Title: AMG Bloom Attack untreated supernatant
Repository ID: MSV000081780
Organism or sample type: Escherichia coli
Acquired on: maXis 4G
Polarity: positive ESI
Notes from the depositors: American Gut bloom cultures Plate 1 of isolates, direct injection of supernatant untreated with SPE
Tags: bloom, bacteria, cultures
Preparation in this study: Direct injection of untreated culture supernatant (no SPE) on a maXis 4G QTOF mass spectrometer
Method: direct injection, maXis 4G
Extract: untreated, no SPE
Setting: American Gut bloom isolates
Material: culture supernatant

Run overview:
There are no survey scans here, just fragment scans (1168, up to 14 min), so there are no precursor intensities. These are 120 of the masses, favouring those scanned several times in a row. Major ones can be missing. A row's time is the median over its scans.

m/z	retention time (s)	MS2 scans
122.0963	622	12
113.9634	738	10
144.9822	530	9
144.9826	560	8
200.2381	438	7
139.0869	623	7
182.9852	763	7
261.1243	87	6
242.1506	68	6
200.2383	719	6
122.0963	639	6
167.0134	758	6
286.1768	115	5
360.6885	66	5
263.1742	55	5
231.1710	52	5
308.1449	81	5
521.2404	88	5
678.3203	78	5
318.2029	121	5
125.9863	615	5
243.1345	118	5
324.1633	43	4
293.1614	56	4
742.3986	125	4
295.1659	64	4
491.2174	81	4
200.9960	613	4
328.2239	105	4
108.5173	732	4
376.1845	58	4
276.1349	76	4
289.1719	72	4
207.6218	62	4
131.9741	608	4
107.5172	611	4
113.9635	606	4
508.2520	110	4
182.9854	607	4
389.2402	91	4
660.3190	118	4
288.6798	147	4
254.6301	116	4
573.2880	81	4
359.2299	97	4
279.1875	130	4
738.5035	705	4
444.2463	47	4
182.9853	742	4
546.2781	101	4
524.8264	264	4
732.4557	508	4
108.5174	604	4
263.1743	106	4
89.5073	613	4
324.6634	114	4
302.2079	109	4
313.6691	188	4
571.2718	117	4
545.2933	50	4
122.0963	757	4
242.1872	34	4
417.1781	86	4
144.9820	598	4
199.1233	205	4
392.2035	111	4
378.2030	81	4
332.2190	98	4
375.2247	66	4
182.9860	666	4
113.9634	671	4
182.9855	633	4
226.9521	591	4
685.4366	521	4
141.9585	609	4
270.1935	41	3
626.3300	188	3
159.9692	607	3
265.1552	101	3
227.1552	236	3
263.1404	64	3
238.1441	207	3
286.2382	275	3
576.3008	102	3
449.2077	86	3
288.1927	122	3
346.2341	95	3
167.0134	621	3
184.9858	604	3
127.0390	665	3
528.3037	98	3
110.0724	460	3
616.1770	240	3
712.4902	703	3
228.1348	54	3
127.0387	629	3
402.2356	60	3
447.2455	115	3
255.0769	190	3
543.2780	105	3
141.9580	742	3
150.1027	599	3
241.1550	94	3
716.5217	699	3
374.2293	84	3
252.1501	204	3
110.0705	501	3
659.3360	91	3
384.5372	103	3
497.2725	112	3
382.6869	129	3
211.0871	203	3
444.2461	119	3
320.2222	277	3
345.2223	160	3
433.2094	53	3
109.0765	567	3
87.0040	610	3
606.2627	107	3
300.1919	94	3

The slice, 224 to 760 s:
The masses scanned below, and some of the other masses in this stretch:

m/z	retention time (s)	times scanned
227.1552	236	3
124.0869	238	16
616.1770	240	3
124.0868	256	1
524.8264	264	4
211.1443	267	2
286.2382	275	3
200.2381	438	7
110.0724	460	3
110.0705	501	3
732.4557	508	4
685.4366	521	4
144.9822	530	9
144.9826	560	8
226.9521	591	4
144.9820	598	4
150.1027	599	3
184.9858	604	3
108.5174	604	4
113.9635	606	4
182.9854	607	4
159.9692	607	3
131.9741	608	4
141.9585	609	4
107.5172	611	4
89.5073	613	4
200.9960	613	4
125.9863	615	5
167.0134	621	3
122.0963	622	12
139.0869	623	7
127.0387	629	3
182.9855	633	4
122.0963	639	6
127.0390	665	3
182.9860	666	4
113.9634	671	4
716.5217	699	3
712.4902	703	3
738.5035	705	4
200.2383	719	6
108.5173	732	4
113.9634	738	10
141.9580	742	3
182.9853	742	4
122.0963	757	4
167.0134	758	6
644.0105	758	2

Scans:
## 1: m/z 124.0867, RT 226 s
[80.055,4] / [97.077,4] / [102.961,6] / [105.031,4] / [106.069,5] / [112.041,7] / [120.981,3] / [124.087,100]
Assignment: Best ion formula, uncertain: C6H10N3+. This scan alone may not settle the call.

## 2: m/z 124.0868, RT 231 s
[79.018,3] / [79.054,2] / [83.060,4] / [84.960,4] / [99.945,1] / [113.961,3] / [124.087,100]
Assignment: Ion formula C6H10N3+; adduct and structure open. This scan alone may not settle the call.

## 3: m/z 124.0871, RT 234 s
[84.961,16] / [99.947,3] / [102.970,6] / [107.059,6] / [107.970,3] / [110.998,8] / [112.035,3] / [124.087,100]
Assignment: Likely formula C6H9N3 ([M+H]+, ion C6H10N3+).

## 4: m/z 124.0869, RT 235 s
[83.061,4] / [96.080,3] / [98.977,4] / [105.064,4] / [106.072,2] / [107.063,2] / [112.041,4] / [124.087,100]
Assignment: Ion formula C6H10N3+; adduct and structure open. This scan alone may not settle the call.

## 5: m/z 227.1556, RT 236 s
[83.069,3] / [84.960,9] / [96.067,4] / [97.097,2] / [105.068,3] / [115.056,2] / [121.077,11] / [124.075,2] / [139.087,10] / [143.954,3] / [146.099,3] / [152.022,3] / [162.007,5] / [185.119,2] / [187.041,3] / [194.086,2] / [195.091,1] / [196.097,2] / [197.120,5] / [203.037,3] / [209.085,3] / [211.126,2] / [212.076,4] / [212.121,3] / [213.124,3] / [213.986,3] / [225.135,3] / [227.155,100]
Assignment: Ion formula C15H19N2+; adduct and structure open. This scan alone may not settle the call.

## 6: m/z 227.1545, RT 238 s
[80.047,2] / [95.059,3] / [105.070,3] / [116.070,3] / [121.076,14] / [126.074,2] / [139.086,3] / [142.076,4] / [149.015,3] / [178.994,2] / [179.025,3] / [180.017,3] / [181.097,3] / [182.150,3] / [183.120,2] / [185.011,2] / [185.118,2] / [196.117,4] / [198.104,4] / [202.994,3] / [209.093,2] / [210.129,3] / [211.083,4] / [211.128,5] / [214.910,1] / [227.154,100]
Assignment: Likely formula C15H18N2 ([M+H]+, ion C15H19N2+).

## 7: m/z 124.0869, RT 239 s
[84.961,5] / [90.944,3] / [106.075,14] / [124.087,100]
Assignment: Best ion formula, uncertain: C6H10N3+.

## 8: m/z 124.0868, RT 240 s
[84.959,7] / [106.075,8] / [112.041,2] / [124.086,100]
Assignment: Best ion formula, uncertain: C6H10N3+.

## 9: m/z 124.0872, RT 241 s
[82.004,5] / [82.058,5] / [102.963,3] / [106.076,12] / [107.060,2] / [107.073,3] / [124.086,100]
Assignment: Likely formula C6H9N3 ([M+H]+, ion C6H10N3+).

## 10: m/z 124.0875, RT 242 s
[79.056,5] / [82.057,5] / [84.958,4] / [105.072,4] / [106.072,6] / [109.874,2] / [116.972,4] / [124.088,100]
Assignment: Ion formula C6H10N3+; adduct and structure open. This scan alone may not settle the call.

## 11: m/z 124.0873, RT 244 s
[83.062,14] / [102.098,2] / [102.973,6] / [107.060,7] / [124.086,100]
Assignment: Ion formula C6H10N3+; adduct and structure open.

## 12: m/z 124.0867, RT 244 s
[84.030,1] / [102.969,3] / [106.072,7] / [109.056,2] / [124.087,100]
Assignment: Ion formula C6H10N3+; adduct and structure open. This scan alone may not settle the call.

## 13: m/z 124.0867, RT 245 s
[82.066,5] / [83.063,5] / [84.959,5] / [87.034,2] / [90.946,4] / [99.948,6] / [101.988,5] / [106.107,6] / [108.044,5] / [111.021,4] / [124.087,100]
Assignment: Best ion formula, uncertain: C6H10N3+. This scan alone may not settle the call.

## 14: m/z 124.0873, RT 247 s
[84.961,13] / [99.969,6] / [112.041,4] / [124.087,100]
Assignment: Best ion formula, uncertain: C6H10N3+.

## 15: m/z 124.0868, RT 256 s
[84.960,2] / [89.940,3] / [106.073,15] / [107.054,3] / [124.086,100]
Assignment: Ion formula C6H10N3+; adduct and structure open. This scan alone may not settle the call.

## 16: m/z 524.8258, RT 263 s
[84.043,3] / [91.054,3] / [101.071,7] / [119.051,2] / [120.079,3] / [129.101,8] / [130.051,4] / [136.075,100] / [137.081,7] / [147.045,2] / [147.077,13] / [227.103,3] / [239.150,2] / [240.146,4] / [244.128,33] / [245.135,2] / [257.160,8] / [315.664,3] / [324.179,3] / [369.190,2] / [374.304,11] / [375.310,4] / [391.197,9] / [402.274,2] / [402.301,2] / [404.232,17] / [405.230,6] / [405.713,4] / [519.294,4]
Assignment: Fragments with one fitting formula: 147.077 C5H11N2O3+, 101.071 C4H9N2O+.

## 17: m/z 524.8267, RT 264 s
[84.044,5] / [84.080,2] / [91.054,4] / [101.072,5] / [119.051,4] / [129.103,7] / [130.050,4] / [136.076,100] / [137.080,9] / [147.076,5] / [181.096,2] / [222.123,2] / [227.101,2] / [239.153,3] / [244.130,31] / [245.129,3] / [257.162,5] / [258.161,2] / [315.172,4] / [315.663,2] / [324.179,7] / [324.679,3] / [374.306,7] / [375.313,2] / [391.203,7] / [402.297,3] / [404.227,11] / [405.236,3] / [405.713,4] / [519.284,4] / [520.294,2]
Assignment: Fragments with one fitting formula: 136.076 C8H10NO+, 129.103 C6H13N2O+. Commonly read as 136.076 (tyrosine immonium), though other structures fit.

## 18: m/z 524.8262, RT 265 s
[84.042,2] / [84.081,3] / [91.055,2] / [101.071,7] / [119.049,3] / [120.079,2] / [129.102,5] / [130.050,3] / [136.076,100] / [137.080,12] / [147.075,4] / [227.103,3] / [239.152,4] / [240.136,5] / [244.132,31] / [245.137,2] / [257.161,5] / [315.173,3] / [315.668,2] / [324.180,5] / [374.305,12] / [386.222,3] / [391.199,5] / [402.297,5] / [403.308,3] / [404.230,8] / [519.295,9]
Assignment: Fragments with one fitting formula: 136.076 C8H10NO+, 129.102 C6H13N2O+, 101.071 C4H9N2O+. Commonly read as 136.076 (tyrosine immonium), though other structures fit.

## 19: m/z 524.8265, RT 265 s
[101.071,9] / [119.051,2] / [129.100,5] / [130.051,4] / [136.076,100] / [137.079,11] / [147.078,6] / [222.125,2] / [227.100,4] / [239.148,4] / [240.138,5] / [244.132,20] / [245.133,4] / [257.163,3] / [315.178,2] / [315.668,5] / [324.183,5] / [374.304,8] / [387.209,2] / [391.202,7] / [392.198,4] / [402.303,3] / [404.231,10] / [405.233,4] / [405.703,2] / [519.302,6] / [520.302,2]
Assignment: Fragments with one fitting formula: 136.076 C8H10NO+, 101.071 C4H9N2O+. Commonly read as 136.076 (tyrosine immonium), though other structures fit.

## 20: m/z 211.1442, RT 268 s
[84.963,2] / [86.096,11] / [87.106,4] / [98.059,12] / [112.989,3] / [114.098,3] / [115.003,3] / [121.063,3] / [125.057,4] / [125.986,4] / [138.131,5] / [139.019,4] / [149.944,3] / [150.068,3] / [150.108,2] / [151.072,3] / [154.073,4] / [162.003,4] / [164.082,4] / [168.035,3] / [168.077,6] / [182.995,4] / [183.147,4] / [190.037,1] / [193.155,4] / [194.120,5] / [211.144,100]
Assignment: Best ion formula, uncertain: C11H19N2O2+.

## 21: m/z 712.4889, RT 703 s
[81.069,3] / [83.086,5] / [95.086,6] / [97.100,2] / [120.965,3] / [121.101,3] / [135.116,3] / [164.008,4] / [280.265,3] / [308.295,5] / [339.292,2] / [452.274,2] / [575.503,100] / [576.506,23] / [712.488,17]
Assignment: Likely formula C37H72NO8P ([M+Na]+, ion C37H72NNaO8P+). This scan alone may not settle the call.
Peak assignments:
83.086 C6H11+
95.086 C7H11+
164.008 C2H8NNaO4P+
308.295 C20H38NO+
575.503 C35H68NaO4+
712.488 C37H72NNaO8P+ precursor

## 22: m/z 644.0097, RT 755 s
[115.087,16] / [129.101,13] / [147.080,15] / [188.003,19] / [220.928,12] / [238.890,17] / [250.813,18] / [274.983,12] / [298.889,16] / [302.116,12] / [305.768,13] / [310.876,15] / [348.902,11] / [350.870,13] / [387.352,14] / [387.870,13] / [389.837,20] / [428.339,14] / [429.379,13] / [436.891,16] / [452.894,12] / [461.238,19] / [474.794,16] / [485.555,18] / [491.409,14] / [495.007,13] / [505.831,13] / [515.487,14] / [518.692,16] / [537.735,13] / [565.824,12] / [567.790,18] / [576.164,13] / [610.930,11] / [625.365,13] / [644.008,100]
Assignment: Likely inorganic or metal-containing ion.

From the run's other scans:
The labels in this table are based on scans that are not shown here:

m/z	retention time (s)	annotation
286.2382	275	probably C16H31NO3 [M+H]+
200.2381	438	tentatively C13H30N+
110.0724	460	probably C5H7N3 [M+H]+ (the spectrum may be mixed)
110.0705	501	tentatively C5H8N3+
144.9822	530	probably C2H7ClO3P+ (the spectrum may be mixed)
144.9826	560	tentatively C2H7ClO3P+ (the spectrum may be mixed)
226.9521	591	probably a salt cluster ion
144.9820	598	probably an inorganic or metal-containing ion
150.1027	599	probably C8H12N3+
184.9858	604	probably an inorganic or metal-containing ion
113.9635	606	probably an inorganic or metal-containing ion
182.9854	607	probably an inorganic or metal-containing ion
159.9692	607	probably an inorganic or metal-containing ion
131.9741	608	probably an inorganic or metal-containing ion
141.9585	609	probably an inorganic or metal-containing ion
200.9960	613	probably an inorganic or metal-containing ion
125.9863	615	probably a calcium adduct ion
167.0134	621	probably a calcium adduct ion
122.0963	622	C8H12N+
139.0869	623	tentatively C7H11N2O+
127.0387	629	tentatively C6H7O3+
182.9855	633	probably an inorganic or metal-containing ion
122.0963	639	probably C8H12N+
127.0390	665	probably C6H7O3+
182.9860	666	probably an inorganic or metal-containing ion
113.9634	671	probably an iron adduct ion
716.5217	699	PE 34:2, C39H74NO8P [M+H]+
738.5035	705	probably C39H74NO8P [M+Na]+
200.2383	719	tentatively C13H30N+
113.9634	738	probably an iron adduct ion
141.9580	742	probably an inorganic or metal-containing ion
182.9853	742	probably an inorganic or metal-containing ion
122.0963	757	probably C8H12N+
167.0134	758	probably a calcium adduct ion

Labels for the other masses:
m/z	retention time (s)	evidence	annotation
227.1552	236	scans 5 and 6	probably C15H18N2 [M+H]+
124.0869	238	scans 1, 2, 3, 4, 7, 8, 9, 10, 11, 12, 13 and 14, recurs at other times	probably C6H9N3 [M+H]+ (perhaps background, or a peak's tail)
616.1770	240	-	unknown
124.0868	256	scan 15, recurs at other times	probably C6H10N3+ (perhaps background, or a peak's tail)
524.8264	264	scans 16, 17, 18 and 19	unknown
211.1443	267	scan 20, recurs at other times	tentatively C11H19N2O2+ (perhaps background, or a peak's tail)
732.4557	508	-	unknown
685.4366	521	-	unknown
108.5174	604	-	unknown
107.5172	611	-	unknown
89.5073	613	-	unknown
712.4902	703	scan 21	probably C37H72NO8P [M+Na]+
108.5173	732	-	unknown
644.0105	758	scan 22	probably an inorganic or metal-containing ion